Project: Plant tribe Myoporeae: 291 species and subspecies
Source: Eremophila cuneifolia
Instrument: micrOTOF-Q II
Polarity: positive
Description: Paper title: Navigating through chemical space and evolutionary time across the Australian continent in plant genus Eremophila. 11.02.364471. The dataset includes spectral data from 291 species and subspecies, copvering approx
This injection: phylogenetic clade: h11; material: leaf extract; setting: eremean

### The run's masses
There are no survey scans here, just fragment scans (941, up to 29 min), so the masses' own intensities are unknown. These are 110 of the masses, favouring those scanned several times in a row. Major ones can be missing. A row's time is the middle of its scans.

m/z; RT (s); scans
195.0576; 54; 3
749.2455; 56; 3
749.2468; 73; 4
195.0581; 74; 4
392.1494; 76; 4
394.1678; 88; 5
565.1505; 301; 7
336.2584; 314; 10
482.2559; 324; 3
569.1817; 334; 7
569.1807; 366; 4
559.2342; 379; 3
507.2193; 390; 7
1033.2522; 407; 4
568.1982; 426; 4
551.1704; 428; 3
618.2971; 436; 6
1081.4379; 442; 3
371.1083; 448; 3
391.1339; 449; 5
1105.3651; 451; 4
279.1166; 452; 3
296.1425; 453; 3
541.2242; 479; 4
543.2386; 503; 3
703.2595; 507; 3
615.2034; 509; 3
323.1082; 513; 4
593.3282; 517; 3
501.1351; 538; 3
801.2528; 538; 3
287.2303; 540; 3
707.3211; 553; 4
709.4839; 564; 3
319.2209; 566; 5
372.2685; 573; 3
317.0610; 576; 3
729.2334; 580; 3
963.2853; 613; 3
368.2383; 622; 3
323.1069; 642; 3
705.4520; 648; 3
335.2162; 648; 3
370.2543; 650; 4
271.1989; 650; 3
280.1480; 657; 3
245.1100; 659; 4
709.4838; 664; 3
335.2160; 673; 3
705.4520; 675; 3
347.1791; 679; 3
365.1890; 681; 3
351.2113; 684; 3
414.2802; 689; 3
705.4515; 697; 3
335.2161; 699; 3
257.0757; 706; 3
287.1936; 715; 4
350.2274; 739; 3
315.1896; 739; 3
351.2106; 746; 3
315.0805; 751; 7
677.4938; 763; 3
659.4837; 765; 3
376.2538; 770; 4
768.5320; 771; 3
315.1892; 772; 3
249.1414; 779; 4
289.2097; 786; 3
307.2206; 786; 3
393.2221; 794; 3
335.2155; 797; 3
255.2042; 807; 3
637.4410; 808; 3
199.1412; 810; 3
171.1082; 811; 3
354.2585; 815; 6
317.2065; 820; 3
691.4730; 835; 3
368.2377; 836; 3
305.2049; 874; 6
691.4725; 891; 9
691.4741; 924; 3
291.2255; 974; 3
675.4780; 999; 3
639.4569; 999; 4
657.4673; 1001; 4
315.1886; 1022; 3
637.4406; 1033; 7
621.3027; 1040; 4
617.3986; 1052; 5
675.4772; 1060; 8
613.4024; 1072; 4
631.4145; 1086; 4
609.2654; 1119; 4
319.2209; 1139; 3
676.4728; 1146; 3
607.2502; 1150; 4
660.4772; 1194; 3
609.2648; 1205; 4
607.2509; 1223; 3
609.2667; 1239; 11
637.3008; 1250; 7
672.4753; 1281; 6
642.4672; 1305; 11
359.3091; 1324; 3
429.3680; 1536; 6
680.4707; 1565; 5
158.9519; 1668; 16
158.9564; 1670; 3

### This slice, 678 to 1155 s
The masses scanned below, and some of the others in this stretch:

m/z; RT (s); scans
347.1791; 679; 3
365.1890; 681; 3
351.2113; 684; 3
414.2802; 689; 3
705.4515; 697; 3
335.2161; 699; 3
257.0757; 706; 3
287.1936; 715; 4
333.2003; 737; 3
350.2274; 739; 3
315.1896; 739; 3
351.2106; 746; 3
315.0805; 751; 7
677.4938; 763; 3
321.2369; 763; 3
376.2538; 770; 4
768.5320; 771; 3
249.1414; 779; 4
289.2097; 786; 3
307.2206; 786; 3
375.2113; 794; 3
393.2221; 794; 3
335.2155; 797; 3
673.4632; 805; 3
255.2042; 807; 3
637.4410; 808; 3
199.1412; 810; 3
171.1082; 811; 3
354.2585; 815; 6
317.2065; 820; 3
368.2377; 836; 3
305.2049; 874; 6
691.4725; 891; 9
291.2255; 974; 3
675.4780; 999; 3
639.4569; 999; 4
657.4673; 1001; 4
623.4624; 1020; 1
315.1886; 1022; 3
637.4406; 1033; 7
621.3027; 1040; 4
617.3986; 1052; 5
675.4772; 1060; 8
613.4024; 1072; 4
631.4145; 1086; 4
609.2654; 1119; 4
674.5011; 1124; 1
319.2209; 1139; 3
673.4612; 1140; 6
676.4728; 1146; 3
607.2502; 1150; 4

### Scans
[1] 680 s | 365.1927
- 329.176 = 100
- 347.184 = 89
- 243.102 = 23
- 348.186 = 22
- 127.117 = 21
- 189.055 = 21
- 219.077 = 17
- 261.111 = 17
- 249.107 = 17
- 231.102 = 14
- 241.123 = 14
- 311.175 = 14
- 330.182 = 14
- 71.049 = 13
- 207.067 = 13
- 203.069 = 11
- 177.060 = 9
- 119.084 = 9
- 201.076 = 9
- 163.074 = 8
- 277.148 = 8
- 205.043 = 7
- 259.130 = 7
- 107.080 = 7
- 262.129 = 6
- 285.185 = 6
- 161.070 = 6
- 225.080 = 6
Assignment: Best ion formula, uncertain: C20H29O6+.
Peaks:
- 71.049 C4H7O+
- 119.084 C9H11+
- 163.074 C10H11O2+
- 189.055 C11H9O3+ loss of C9H20O3
- 201.076 C9H13O5+ loss of C11H16O
- 203.069 C12H11O3+ loss of C8H18O3
- 207.067 C11H11O4+ loss of C9H18O2
- 231.102 C14H15O3+ loss of C6H14O3
- 259.130 C16H19O3+ loss of C4H10O3
- 261.111 C15H17O4+ loss of C5H12O2
- 285.185 C19H25O2+ loss of CH4O4
- 329.176 C20H25O4+ loss of 2 H2O
- 347.184 C20H27O5+ loss of H2O

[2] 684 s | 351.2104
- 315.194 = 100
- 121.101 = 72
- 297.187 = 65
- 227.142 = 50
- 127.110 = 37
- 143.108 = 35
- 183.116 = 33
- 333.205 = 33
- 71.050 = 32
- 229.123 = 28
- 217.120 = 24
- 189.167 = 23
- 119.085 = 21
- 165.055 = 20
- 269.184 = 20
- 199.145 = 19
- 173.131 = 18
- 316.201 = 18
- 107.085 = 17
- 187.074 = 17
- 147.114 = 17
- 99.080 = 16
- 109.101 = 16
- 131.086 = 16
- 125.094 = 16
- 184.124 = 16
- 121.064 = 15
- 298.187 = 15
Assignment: Likely calcium adduct ion: CaC18H33NO3+.

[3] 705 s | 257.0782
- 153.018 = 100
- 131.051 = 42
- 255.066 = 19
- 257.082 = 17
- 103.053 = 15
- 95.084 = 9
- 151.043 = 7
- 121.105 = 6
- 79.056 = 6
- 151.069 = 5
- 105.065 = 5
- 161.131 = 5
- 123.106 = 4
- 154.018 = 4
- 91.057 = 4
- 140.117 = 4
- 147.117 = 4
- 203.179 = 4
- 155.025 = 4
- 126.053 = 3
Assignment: Tentatively Pinocembrin, O=C1CC(c2ccccc2)Oc2cc(O)cc(O)c21 (C15H12O4, [M+H]+).
Candidates for C15H12O4 [M+H]+, with the chance of each:
- 0.54 Pinocembrin, O=C1CC(c2ccccc2)Oc2cc(O)cc(O)c21
- 0.14 Pinocembrin chalcone, O=C(C=Cc1ccccc1)c1c(O)cc(O)cc1O
- 0.32 other
Peaks:
- 79.056 C6H7+ loss of C9H6O4
- 103.053 C8H7+ loss of C7H6O4
- 131.051 C9H7O+ loss of C6H6O3
- 153.018 C7H5O4+ loss of C8H8
- 257.082 precursor

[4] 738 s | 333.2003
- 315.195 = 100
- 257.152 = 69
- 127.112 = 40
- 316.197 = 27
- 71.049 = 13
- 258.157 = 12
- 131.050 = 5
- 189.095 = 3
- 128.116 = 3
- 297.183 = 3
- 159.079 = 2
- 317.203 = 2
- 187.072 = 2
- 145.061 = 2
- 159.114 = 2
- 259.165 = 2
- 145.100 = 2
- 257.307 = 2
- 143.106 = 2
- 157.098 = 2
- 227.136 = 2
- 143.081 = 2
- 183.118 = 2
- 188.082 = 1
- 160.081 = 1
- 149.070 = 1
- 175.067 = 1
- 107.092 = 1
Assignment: Ion C20H29O4+, likely [M+H]+ of C20H28O4; structure open.
Peaks:
- 71.049 C4H7O+
- 127.112 C8H15O+
- 131.050 C9H7O+
- 257.152 C17H21O2+ loss of C3H8O2
- 315.195 C20H27O3+ loss of H2O

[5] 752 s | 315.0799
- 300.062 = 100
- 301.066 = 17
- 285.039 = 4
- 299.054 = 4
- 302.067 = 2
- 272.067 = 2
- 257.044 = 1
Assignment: Reads as metal adduct ion.

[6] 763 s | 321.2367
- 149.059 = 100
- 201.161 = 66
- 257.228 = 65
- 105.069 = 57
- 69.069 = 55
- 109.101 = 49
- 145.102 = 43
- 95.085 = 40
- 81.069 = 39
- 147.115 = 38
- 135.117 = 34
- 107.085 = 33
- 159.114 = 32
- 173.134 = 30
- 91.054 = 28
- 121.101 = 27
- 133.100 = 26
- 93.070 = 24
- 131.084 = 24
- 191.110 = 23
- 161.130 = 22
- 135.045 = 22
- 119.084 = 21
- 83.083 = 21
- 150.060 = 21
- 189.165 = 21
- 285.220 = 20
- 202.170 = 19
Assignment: Best ion formula, uncertain: C18H34NaO3+. This spectrum alone may not be enough to confirm it.
Peaks:
- 69.069 C5H9+
- 91.054 C7H7+
- 93.070 C7H9+
- 95.085 C7H11+
- 107.085 C8H11+
- 109.101 C8H13+
- 121.101 C9H13+
- 135.117 C10H15+
- 145.102 C11H13+
- 173.134 C13H17+

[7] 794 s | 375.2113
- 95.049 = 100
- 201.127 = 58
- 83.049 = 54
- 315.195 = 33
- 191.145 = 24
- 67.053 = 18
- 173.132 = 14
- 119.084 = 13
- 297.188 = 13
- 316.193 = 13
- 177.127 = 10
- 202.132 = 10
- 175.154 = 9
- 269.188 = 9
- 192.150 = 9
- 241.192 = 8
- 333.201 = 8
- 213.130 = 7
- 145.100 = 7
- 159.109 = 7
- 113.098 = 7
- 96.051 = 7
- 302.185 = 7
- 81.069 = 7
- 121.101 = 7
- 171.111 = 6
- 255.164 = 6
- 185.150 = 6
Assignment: [M+H-2H2O]+ of C22H34O7; a weak lead is Forskolin, C=CC1(C)CC(=O)C2(O)C(C)(O1)C(OC(C)=O)C(O)C1C(C)(C)CCC(O)C12C or something close to it. Likely class: Prenol lipids. This scan alone may not settle the call.
Candidates, with the chance of each:
- 0.34 Forskolin, C=CC1(C)CC(=O)C2(O)C(C)(O1)C(OC(C)=O)C(O)C1C(C)(C)CCC(O)C12C as [M+H-2H2O]+
- 0.13 C=CC1(C)CC(=O)C2(O)C(C)(O1)C(OC(C)=O)C=C1C(C)(C)CCC(O)C12C as [M+H-H2O]+
- 0.10 Isoforskolin, C=CC1(C)CC(=O)C2(O)C(C)(O1)C(O)C(OC(C)=O)C1C(C)(C)CCC(O)C12C as [M+H-2H2O]+
- 0.43 other
Peaks:
- 67.053 C5H7+
- 81.069 C6H9+
- 83.049 C5H7O+
- 95.049 C6H7O+
- 113.098 C7H13O+
- 119.084 C9H11+
- 121.101 C9H13+
- 145.100 C11H13+
- 173.132 C13H17+
- 177.127 C12H17O+ loss of C10H14O4
- 191.145 C13H19O+ loss of C9H12O4
- 201.127 C14H17O+ loss of C8H14O4
- 269.188 C19H25O+ loss of C3H6O4
- 297.188 C20H25O2+ loss of C2H6O3
- 315.195 C20H27O3+ loss of C2H4O2

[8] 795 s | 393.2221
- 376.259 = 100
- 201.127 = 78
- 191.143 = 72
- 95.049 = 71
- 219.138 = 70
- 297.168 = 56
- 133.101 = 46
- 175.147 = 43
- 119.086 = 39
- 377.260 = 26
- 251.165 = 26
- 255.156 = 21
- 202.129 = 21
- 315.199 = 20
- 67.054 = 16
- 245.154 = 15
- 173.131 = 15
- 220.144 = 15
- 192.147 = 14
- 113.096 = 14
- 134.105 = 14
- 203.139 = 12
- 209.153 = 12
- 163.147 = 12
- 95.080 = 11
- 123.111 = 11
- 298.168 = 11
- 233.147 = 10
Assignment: Appears at about the same time as scan 7, and the two masses fit one molecule, C22H34O7, as [M+H-2H2O]+ there and [M+H-H2O]+ here. That would make the ion C22H33O6+.
Peaks:
- 67.054 C5H7+
- 95.049 C6H7O+
- 113.096 C7H13O+
- 119.086 C9H11+
- 133.101 C10H13+
- 163.147 C12H19+
- 173.131 C13H17+
- 175.147 C13H19+
- 191.143 C13H19O+
- 201.127 C14H17O+ loss of C8H16O5
- 209.153 C13H21O2+ loss of C9H12O4
- 219.138 C14H19O2+ loss of C8H14O4
- 245.154 C16H21O2+ loss of C6H12O4
- 251.165 C15H23O3+ loss of C7H10O3
- 255.156 C14H23O4+ loss of C8H10O2
- 297.168 C16H25O5+ loss of C6H8O

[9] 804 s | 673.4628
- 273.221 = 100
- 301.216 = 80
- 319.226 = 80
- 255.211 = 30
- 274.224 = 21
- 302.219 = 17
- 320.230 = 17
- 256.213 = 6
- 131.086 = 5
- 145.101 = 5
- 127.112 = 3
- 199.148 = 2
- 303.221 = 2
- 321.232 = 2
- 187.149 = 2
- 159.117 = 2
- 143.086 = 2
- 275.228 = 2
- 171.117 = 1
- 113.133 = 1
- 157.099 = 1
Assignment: Best ion formula, uncertain: C40H65O8+. This scan alone may not settle the call.
Peaks:
- 131.086 C10H11+
- 145.101 C11H13+
- 255.211 C19H27+
- 273.221 C19H29O+
- 301.216 C20H29O2+
- 319.226 C20H31O3+

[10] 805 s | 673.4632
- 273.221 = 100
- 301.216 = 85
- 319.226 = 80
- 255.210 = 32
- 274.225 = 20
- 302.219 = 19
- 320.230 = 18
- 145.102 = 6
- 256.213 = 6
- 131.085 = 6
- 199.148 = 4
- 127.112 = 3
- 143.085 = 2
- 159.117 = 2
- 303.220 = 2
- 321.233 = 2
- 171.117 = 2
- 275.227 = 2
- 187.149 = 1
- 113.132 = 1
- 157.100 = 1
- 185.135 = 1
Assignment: Best ion formula, uncertain: C40H65O8+. This scan alone may not settle the call.
Peaks:
- 131.085 C10H11+
- 145.102 C11H13+
- 199.148 C15H19+
- 255.210 C19H27+
- 273.221 C19H29O+
- 301.216 C20H29O2+
- 319.226 C20H31O3+

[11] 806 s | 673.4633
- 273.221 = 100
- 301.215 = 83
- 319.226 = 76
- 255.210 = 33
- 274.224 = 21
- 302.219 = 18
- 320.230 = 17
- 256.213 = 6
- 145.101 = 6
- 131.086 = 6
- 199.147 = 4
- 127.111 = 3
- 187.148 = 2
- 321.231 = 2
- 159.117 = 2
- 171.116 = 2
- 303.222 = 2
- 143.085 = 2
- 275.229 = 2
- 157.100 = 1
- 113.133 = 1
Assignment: Best ion formula, uncertain: C40H65O8+. This scan alone may not settle the call.
Peaks:
- 131.086 C10H11+
- 145.101 C11H13+
- 255.210 C19H27+
- 273.221 C19H29O+
- 301.215 C20H29O2+
- 319.226 C20H31O3+

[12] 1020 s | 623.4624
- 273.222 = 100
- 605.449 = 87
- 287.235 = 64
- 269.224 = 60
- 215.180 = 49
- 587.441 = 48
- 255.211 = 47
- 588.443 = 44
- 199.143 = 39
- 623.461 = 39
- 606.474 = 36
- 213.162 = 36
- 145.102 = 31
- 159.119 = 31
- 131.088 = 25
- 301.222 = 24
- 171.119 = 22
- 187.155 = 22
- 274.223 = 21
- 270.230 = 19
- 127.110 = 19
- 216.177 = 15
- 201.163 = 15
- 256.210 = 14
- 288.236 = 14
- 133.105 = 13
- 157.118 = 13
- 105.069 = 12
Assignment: Best ion formula, uncertain: C35H63N2O7+.
Peaks:
- 105.069 C8H9+
- 145.102 C11H13+
- 199.143 C10H19N2O2+
- 201.163 C15H21+
- 213.162 C16H21+
- 215.180 C16H23+
- 216.177 C15H22N+
- 255.211 C19H27+
- 273.222 C19H29O+
- 587.441 C35H59N2O5+ loss of 2 H2O
- 605.449 C35H61N2O6+ loss of H2O
- 623.461 precursor

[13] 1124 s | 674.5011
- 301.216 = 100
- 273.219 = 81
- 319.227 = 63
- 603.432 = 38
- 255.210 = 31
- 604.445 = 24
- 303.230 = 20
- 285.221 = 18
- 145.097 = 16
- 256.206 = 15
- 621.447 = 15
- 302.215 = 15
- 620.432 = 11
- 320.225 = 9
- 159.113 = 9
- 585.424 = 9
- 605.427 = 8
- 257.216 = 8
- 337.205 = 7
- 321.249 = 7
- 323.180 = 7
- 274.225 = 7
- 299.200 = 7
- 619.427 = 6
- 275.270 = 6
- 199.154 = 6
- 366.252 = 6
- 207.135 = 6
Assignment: Best ion formula, uncertain: C40H68NO7+.
Peaks:
- 255.210 C19H27+
- 256.206 C18H26N+
- 273.219 C19H29O+
- 275.270 C20H35+
- 285.221 C20H29O+
- 299.200 C20H27O2+
- 301.216 C20H29O2+
- 303.230 C20H31O2+
- 319.227 C20H31O3+
- 320.225 C19H30NO3+
- 323.180 C25H23+
- 366.252 C17H36NO7+
- 585.424 C40H57O3+
- 603.432 C36H59O7+ loss of C4H9N
- 621.447 C40H61O5+ loss of 2 H2O + NH3

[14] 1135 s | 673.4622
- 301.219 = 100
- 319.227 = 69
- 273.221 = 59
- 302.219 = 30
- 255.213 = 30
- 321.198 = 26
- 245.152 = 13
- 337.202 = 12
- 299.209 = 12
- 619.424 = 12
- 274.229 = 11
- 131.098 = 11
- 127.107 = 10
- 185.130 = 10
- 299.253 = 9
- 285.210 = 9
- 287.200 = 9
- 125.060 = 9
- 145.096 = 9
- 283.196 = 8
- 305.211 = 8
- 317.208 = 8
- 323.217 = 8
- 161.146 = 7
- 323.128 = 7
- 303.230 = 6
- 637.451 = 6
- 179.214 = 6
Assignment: Best ion formula, uncertain: C40H65O8+. This scan alone may not settle the call.
Peaks:
- 125.060 C7H9O2+
- 185.130 C14H17+
- 245.152 C16H21O2+
- 255.213 C19H27+
- 273.221 C19H29O+
- 287.200 C19H27O2+
- 301.219 C20H29O2+
- 303.230 C20H31O2+
- 305.211 C19H29O3+
- 317.208 C20H29O3+
- 319.227 C20H31O3+
- 323.128 C20H19O4+
- 323.217 C19H31O4+
- 337.202 C19H29O5+
- 619.424 C36H59O8+ loss of C4H6
- 637.451 C40H61O6+ loss of 2 H2O

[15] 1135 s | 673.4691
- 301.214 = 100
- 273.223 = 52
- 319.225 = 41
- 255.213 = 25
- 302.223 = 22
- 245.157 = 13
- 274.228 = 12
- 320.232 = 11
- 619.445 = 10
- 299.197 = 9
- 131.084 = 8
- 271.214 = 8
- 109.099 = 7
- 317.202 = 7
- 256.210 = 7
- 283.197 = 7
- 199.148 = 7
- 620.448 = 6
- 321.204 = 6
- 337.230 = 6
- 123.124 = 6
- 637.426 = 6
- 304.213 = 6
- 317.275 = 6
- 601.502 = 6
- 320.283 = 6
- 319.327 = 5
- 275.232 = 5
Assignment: Best ion formula, uncertain: C40H65O8+.
Peaks:
- 109.099 C8H13+
- 131.084 C10H11+
- 199.148 C15H19+
- 255.213 C19H27+
- 273.223 C19H29O+
- 301.214 C20H29O2+
- 319.225 C20H31O3+
- 321.204 C19H29O4+

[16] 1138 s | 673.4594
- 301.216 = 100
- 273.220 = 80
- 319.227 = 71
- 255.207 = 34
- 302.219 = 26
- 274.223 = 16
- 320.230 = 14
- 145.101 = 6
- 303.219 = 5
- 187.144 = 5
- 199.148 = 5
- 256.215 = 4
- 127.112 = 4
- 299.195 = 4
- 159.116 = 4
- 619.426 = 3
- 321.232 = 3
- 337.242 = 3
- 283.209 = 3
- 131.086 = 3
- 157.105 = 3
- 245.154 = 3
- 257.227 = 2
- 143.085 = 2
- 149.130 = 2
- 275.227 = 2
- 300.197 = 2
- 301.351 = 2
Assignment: Best ion formula, uncertain: C40H65O8+. This scan alone may not settle the call.
Peaks:
- 127.112 C8H15O+
- 145.101 C11H13+
- 159.116 C12H15+
- 199.148 C15H19+
- 273.220 C19H29O+
- 301.216 C20H29O2+
- 319.227 C20H31O3+

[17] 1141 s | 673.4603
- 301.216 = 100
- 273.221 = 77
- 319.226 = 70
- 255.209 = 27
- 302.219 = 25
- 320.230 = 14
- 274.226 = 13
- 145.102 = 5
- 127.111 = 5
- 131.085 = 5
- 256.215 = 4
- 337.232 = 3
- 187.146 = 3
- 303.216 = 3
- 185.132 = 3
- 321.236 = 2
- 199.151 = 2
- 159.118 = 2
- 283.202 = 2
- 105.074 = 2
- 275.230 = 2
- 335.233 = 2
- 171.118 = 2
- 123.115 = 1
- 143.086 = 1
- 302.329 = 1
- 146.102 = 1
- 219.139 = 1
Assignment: Best ion formula, uncertain: C40H65O8+. This scan alone may not settle the call.
Peaks:
- 127.111 C8H15O+
- 131.085 C10H11+
- 145.102 C11H13+
- 255.209 C19H27+
- 273.221 C19H29O+
- 301.216 C20H29O2+
- 319.226 C20H31O3+

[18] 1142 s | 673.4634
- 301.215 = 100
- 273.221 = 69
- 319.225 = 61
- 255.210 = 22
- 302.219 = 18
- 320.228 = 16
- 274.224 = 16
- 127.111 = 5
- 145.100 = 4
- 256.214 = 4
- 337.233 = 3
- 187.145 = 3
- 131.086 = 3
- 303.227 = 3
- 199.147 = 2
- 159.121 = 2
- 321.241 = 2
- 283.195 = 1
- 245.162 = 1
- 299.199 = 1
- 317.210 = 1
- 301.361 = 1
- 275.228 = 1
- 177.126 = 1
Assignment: Best ion formula, uncertain: C40H65O8+. This scan alone may not settle the call.
Peaks:
- 127.111 C8H15O+
- 145.100 C11H13+
- 255.210 C19H27+
- 273.221 C19H29O+
- 301.215 C20H29O2+
- 319.225 C20H31O3+

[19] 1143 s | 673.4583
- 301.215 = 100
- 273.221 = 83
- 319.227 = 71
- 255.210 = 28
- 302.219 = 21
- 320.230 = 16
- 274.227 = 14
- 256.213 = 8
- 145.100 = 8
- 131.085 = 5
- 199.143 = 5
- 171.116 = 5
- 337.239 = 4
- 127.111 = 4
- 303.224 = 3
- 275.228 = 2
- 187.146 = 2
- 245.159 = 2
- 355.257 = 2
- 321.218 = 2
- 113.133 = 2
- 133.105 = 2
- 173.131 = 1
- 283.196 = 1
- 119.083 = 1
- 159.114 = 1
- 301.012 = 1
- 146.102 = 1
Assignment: Best ion formula, uncertain: C40H65O8+. This scan alone may not settle the call.
Peaks:
- 131.085 C10H11+
- 145.100 C11H13+
- 171.116 C13H15+
- 255.210 C19H27+
- 273.221 C19H29O+
- 301.215 C20H29O2+
- 319.227 C20H31O3+

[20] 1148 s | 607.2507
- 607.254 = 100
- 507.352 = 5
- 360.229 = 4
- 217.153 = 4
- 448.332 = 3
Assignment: Best ion formula, uncertain: C32H40NaO10+. This scan alone may not settle the call.

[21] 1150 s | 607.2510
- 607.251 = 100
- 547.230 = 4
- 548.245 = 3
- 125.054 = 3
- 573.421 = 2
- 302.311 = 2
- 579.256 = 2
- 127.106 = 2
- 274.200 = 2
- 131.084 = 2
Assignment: Best ion formula, uncertain: C32H40NaO10+. This scan alone may not settle the call.

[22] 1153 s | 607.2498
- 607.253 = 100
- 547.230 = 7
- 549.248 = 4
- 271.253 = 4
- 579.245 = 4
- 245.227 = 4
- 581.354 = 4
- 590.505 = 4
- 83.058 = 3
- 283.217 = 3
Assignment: Best ion formula, uncertain: C32H40NaO10+. This scan alone may not settle the call.

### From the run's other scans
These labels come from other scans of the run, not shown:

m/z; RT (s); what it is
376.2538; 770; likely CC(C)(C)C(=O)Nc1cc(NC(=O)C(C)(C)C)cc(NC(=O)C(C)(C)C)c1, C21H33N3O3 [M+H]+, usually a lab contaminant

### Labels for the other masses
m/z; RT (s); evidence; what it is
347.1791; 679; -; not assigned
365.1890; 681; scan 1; tentatively C20H29O6+
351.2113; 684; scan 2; probably a calcium adduct ion
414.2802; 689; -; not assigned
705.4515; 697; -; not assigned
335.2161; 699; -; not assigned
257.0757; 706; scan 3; tentatively Pinocembrin, C15H12O4 [M+H]+
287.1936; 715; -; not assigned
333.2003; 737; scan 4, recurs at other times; probably C20H28O4 [M+H]+ (perhaps background, or a peak's tail)
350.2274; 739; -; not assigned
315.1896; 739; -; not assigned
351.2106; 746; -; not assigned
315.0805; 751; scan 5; probably a metal adduct ion
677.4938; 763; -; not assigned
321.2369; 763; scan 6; tentatively C18H34NaO3+
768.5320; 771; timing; probably [2M+NH4]+ of the molecule that gives 376.2538 (C21H33N3O3), usually a lab contaminant
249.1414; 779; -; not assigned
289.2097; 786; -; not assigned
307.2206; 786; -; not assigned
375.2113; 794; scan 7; tentatively Forskolin or an isomer, C22H34O7 [M+H-2H2O]+
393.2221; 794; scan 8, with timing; probably [M+H-H2O]+ of the molecule that gives 375.2113 (tentatively Forskolin or an isomer)
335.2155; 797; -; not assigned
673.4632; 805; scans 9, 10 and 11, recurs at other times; tentatively C40H65O8+ (perhaps background, or a peak's tail)
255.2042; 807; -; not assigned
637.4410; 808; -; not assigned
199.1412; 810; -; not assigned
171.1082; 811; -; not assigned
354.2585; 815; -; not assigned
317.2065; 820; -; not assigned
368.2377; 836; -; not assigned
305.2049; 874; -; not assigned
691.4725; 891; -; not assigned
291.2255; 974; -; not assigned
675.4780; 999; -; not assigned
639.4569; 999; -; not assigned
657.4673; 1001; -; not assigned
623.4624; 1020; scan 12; tentatively C35H63N2O7+
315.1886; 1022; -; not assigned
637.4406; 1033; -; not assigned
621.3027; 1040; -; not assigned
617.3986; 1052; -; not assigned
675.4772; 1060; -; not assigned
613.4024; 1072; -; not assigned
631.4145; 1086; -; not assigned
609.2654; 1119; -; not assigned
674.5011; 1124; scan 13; tentatively C40H68NO7+
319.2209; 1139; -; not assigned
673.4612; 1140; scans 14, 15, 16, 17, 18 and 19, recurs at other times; tentatively C40H65O8+ (perhaps background, or a peak's tail)
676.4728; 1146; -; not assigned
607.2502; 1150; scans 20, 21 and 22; tentatively C32H40NaO10+

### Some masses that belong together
- At 770 s, 2 masses probably come from one molecule, likely CC(C)(C)C(=O)Nc1cc(NC(=O)C(C)(C)C)cc(NC(=O)C(C)(C)C)c1 (C21H33N3O3), usually a lab contaminant: 376.2538 [M+H]+ and 768.5320 [2M+NH4]+.
- At 794 s, 2 masses probably come from one molecule, tentatively Forskolin or an isomer (C22H34O7): 375.2113 [M+H-2H2O]+ and 393.2221 [M+H-H2O]+.